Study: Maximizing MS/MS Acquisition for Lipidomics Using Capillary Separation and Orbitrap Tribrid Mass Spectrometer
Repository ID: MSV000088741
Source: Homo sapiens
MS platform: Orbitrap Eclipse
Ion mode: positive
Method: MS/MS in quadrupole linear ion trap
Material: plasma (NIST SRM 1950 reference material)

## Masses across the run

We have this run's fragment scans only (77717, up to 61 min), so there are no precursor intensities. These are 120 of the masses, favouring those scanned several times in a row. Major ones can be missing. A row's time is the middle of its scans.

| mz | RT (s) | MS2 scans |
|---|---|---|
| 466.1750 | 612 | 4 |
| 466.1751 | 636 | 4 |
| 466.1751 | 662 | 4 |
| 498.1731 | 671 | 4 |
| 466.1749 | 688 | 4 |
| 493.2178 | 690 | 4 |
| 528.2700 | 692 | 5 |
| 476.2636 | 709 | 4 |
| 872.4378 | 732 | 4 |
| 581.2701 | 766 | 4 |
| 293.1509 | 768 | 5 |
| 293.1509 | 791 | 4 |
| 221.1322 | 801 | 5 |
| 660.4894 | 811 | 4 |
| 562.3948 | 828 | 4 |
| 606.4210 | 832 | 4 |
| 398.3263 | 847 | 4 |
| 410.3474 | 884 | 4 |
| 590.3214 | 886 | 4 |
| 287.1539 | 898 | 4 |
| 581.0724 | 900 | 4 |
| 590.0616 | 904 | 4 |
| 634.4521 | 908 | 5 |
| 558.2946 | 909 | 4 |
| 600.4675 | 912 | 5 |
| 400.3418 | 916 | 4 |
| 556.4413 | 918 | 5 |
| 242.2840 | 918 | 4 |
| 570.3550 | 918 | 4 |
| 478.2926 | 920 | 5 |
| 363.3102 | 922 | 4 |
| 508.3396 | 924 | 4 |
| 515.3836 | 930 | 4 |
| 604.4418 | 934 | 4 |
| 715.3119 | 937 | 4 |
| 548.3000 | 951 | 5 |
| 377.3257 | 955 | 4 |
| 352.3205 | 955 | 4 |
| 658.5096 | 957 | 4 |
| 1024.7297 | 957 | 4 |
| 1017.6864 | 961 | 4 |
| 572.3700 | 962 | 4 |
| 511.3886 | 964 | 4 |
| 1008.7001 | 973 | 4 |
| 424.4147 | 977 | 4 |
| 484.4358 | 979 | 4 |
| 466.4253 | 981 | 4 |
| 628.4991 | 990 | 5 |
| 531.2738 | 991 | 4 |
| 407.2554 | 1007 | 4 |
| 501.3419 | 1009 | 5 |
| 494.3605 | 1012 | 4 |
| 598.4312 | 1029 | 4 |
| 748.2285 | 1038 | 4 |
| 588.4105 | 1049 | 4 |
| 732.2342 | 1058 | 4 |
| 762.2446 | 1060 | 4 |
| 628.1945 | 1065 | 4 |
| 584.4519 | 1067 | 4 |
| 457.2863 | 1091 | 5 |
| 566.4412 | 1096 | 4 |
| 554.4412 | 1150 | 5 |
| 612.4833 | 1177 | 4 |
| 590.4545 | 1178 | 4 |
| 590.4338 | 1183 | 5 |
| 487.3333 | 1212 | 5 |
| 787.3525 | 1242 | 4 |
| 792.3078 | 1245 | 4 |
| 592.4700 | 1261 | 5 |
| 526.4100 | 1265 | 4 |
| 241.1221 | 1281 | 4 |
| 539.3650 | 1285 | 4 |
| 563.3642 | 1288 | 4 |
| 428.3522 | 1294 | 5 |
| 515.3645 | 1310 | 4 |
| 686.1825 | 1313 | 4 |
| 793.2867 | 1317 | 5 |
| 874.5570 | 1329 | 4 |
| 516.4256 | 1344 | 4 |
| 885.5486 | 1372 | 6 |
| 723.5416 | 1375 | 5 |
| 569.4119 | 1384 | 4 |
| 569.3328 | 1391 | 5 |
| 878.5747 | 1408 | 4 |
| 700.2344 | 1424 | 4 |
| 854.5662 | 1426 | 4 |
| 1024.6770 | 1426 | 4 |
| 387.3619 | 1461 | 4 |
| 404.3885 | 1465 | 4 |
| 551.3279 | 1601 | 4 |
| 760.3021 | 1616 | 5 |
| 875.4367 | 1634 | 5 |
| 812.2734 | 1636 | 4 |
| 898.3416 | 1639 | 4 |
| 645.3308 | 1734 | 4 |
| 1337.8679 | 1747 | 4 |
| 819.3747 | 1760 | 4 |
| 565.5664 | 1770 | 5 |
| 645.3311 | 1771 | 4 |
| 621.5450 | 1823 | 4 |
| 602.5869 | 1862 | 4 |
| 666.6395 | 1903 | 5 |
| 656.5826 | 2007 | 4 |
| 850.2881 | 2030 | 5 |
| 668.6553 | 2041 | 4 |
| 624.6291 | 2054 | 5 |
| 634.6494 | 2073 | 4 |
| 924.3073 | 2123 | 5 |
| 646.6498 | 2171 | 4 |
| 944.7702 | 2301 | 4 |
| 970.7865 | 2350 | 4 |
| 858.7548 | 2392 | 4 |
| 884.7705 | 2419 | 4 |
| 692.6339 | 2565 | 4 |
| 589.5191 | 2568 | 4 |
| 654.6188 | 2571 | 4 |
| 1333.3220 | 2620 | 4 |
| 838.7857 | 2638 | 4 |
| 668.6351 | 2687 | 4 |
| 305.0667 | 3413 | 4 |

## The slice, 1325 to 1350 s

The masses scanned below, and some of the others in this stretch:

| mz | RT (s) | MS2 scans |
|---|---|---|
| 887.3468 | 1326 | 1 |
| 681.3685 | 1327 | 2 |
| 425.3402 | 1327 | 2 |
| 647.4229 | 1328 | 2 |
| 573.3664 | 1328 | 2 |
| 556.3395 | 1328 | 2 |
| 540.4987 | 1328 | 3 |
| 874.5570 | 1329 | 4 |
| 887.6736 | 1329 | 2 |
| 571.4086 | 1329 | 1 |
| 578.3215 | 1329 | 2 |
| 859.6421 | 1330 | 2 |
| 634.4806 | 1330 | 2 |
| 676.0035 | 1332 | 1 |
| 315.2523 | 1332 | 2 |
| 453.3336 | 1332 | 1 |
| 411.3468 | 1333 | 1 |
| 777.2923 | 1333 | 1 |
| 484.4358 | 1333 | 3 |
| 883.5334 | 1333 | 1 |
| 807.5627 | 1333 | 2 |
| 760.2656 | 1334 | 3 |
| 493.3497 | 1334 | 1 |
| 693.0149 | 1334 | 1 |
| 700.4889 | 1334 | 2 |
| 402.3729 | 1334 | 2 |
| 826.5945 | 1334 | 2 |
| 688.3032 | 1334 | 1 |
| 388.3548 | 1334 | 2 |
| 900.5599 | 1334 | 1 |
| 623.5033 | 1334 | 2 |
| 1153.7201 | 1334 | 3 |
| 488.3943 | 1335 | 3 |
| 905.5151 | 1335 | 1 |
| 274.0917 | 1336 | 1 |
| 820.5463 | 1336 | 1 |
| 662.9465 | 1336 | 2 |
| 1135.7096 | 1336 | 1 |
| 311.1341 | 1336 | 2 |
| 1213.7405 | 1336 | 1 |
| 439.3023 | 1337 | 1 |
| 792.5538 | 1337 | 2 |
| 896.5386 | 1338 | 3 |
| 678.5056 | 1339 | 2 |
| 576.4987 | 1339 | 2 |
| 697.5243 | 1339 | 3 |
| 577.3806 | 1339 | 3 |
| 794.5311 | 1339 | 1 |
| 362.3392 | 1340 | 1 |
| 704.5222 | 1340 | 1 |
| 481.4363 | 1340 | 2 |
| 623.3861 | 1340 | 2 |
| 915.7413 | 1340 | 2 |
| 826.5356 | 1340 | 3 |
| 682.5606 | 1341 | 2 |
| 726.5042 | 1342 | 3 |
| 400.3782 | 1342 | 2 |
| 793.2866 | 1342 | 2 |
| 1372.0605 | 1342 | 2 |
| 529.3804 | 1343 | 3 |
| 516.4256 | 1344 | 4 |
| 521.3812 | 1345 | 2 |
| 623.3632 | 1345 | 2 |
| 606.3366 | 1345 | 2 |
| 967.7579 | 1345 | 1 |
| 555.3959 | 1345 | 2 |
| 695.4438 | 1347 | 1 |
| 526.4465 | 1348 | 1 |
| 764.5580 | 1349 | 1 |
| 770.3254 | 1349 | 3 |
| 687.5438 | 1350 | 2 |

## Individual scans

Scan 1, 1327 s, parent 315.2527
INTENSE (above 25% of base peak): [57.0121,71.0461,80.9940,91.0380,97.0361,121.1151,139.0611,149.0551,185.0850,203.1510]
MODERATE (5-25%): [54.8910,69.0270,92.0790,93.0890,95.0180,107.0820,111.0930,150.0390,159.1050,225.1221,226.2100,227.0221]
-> Tentative composition C18H35O4+. Some main peaks are unassigned, so the spectrum may be mixed.

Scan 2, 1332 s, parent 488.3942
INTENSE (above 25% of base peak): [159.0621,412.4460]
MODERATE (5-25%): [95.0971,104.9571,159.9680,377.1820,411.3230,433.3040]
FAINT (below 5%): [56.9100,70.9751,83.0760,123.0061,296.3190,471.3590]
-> Composition C27H54NO6+; not identified further. A better scan would help confirm this. Some main peaks are unassigned, so the spectrum may be mixed.

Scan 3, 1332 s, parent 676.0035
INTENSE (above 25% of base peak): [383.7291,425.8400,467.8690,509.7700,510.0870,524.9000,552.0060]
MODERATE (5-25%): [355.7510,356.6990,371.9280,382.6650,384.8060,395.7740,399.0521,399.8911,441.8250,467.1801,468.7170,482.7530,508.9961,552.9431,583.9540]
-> Reads as inorganic or metal-containing ion. Estimated probability 0.65.

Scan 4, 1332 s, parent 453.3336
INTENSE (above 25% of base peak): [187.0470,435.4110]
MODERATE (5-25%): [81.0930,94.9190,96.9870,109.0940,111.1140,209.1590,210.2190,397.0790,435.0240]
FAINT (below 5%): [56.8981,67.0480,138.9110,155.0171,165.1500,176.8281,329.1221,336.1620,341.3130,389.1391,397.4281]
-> Tentative composition C28H46NaO3+. Another ion of the same compound would help confirm this.

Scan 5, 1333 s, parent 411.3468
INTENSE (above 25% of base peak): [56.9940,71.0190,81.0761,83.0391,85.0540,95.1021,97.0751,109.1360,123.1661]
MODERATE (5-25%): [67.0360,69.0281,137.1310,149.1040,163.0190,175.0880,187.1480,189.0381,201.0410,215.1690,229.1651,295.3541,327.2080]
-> Composition C25H47O4+; not identified further. A better scan would help confirm this. Some main peaks are unassigned, so the spectrum may be mixed.

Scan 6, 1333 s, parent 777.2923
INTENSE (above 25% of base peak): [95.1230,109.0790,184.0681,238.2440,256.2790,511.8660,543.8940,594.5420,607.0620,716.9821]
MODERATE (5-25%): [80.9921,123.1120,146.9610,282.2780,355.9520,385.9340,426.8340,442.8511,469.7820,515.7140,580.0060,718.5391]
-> Tentative composition C33H49N2O19+. Another ion of the same compound would help confirm this. Some main peaks are unassigned, so the spectrum may be mixed.

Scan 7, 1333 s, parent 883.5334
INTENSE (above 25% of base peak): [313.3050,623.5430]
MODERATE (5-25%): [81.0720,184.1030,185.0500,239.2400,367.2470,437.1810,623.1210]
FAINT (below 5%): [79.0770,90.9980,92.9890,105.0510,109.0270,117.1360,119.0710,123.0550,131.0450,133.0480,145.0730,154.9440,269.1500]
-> Composition C47H80O13P+; not identified further. A better scan would help confirm this.

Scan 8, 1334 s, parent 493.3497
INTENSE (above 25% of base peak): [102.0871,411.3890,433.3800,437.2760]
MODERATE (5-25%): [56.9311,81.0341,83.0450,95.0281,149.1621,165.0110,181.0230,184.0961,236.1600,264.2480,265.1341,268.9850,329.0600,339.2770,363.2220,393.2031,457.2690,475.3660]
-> Composition C27H50NaO6+; not identified further. Another ion of the same compound would help confirm this.

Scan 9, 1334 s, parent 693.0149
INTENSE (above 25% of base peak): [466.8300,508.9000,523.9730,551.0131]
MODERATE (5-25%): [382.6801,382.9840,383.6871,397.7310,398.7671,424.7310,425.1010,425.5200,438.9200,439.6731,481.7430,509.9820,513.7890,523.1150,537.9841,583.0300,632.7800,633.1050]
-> Reads as inorganic or metal-containing ion. Estimated probability 0.65.

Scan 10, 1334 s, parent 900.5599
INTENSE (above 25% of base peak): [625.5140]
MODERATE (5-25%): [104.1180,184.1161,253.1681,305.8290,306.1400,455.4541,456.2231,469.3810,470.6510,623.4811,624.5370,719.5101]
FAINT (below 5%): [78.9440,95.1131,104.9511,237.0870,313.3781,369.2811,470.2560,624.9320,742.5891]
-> A weak lead: PI 38:6, C47H79O13P, [M+NH4]+. A better scan would help confirm this. Estimated probability 0.55.
Peaks:
- 625.5140 C34H74O7P+
- 623.4811 C44H63O2+
- 469.3810 C35H49+
- 456.2231 C22H34NO9+

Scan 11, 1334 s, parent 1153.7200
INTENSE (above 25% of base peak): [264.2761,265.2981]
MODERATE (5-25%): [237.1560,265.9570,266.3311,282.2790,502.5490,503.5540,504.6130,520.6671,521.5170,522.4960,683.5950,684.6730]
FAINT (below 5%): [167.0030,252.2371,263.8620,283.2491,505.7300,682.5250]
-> Tentative composition C57H105N2O21+. Some main peaks are unassigned, so the spectrum may be mixed.

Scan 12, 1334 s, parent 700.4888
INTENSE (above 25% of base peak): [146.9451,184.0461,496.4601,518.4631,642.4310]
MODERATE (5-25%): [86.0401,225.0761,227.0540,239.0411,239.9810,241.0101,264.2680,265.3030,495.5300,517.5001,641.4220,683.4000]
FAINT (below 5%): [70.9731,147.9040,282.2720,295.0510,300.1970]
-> Tentative composition C36H72NNaO8P+.

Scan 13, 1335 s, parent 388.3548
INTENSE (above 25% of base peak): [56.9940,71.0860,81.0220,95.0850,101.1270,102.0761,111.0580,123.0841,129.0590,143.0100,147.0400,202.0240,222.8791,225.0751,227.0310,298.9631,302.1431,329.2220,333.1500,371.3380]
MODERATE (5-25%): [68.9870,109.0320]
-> Composition C24H47NNaO+; not identified further. Another ion of the same compound would help confirm this. Some main peaks are unassigned, so the spectrum may be mixed.

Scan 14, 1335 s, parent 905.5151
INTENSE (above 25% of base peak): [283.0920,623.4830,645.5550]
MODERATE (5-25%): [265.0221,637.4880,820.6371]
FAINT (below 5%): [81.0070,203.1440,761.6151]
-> Comes out with scan 10, and together they fit one molecule, C47H79O13P, as [M+NH4]+ there and [M+Na]+ here. The ion is then C47H79NaO13P+.

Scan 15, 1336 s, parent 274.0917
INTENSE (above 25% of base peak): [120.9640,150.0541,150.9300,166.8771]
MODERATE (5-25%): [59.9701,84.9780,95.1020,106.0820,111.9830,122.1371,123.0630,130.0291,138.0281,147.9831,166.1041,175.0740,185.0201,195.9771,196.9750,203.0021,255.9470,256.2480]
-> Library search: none. No confident formula.

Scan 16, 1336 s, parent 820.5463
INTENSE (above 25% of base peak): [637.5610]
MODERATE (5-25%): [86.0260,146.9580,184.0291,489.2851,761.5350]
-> A weak lead: LPS 38:4, C44H80NO9P, [M+Na]+. Estimated probability 0.52.
Peaks:
- 761.5350 C44H76NO7P+•

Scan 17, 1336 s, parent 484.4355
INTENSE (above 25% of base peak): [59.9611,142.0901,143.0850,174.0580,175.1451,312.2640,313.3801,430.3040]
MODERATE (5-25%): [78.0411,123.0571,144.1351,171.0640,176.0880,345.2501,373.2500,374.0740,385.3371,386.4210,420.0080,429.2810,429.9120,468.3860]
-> Tentative composition C29H58NO4+. A better scan would help confirm this. Some main peaks are unassigned, so the spectrum may be mixed.

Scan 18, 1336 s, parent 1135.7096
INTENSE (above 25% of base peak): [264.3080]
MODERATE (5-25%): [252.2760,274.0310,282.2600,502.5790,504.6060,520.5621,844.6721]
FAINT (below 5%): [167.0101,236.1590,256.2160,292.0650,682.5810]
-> Tentative composition C57H103N2O20+. Another ion of the same compound would help confirm this. Some main peaks are unassigned, so the spectrum may be mixed.

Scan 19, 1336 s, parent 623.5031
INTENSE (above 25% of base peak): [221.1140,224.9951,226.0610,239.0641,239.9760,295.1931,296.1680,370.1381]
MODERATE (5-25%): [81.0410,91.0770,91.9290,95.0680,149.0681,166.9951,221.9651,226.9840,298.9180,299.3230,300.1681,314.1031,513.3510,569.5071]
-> Composition C41H67O4+; not identified further. A better scan would help confirm this. Some main peaks are unassigned, so the spectrum may be mixed.

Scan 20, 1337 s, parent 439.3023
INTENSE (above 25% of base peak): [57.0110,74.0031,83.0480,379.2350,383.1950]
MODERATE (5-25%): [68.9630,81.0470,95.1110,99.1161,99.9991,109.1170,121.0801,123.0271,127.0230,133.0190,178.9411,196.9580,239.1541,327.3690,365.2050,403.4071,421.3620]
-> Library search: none. No confident formula.

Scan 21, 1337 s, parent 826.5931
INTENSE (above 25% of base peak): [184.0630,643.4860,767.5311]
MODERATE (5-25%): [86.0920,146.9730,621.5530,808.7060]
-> Tentative composition C46H85NO9P+. A better scan would help confirm this.

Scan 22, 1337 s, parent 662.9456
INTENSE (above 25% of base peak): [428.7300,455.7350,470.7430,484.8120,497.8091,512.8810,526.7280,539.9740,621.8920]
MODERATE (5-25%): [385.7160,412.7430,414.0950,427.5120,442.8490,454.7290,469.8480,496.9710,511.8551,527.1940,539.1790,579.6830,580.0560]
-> Reads as inorganic or metal-containing ion. Estimated probability 0.65.

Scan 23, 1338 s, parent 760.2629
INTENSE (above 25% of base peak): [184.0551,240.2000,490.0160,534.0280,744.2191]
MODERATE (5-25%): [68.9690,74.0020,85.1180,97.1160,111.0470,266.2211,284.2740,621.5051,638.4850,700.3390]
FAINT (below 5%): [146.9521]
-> Tentative composition C33H46NO19+. A better scan would help confirm this. Some main peaks are unassigned, so the spectrum may be mixed.

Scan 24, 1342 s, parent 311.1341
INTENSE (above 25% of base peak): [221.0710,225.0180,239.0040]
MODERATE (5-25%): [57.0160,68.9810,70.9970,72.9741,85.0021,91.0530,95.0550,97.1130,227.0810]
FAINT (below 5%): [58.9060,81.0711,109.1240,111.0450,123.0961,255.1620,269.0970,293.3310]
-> Reads as siloxane background ion. A better scan would help confirm this. Estimated probability 0.93.

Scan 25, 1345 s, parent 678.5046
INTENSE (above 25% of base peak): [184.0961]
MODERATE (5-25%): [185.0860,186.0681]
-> Probably PC 28:0, C36H72NO8P, as [M+H]+. A better scan would help confirm this. Estimated probability 0.74.
Peaks:
- 184.0961 C9H14NO3+

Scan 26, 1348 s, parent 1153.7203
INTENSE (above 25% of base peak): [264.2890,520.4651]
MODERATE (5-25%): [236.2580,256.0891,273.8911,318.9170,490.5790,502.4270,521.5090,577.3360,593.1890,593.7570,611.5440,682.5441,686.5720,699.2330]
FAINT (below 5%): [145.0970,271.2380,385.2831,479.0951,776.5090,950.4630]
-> Composition C57H105N2O21+; not identified further. A better scan would help confirm this. Some main peaks are unassigned, so the spectrum may be mixed.

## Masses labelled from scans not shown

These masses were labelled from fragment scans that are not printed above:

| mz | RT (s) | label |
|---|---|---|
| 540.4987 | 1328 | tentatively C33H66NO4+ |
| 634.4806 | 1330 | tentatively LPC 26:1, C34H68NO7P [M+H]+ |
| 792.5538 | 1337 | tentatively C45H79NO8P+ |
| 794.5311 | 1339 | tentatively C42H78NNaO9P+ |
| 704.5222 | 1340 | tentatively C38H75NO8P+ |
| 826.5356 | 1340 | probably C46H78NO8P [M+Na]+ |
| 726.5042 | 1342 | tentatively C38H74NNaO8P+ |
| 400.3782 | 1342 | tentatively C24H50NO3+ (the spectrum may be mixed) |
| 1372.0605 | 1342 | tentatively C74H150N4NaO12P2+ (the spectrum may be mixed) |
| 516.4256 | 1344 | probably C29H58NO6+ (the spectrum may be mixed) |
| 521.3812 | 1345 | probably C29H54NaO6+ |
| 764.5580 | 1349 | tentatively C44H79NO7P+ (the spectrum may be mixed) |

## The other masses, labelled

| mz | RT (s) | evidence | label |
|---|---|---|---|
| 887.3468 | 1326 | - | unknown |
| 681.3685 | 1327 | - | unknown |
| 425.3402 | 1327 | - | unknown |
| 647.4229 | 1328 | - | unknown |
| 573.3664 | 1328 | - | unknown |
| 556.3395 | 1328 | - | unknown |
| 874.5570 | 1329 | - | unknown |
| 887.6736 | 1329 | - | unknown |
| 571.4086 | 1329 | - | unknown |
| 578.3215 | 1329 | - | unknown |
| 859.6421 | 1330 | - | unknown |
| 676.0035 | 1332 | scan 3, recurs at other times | probably an inorganic or metal-containing ion (perhaps background, or a peak's tail) |
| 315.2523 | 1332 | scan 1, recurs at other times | tentatively C18H35O4+ (the spectrum may be mixed) (perhaps background, or a peak's tail) |
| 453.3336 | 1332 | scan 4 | tentatively C28H46NaO3+ |
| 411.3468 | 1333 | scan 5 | probably C25H47O4+ (the spectrum may be mixed) |
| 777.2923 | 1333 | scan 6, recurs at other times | tentatively C33H49N2O19+ (the spectrum may be mixed) (perhaps background, or a peak's tail) |
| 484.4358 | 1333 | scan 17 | tentatively C29H58NO4+ (the spectrum may be mixed) |
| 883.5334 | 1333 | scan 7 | probably C47H80O13P+ |
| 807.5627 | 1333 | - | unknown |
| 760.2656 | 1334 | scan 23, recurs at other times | tentatively C33H46NO19+ (the spectrum may be mixed) (perhaps background, or a peak's tail) |
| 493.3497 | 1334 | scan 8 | probably C27H50NaO6+ |
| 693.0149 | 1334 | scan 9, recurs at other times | probably an inorganic or metal-containing ion (perhaps background, or a peak's tail) |
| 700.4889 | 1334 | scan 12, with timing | probably [M+Na]+ of the molecule that gives 678.5056 (likely PC 28:0) |
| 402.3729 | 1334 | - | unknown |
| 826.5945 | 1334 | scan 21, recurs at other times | tentatively C46H85NO9P+ (perhaps background, or a peak's tail) |
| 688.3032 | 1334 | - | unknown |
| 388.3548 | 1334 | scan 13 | probably C24H47NNaO+ (the spectrum may be mixed) |
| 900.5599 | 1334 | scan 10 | tentatively PI 38:6, C47H79O13P [M+NH4]+ |
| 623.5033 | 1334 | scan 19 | probably C41H67O4+ (the spectrum may be mixed) |
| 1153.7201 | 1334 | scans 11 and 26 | tentatively C57H105N2O21+ (the spectrum may be mixed) |
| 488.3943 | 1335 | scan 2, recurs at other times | probably C27H54NO6+ (the spectrum may be mixed) (perhaps background, or a peak's tail) |
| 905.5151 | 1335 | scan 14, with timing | probably [M+Na]+ of the molecule that gives 900.5599 (tentatively PI 38:6) |
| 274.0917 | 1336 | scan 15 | unknown |
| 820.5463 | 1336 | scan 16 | tentatively LPS 38:4, C44H80NO9P [M+Na]+ |
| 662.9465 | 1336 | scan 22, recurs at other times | probably an inorganic or metal-containing ion (perhaps background, or a peak's tail) |
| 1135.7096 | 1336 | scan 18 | tentatively C57H103N2O20+ (the spectrum may be mixed) |
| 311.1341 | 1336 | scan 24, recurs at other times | probably a siloxane background ion (perhaps background, or a peak's tail) |
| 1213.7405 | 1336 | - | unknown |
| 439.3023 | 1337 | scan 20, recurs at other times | unknown (perhaps background, or a peak's tail) |
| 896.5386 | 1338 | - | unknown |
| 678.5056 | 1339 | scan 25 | likely PC 28:0, C36H72NO8P [M+H]+ |
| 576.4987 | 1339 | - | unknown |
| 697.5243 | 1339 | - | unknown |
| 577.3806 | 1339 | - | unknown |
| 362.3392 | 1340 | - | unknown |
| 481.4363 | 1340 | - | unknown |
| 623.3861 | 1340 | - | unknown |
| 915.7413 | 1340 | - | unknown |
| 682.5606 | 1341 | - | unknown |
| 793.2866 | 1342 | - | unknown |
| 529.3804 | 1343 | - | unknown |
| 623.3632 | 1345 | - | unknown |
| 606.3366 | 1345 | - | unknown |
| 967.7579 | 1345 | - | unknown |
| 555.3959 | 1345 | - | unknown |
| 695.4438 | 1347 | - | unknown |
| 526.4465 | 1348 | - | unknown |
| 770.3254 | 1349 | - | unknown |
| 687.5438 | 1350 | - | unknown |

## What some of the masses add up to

- At 1334 s, 2 masses probably come from one molecule, tentatively PI 38:6 (C47H79O13P): 900.5599 [M+NH4]+ and 905.5151 [M+Na]+.
- At 1339 s, 2 masses probably come from one molecule, likely PC 28:0 (C36H72NO8P): 678.5056 [M+H]+ and 700.4889 [M+Na]+.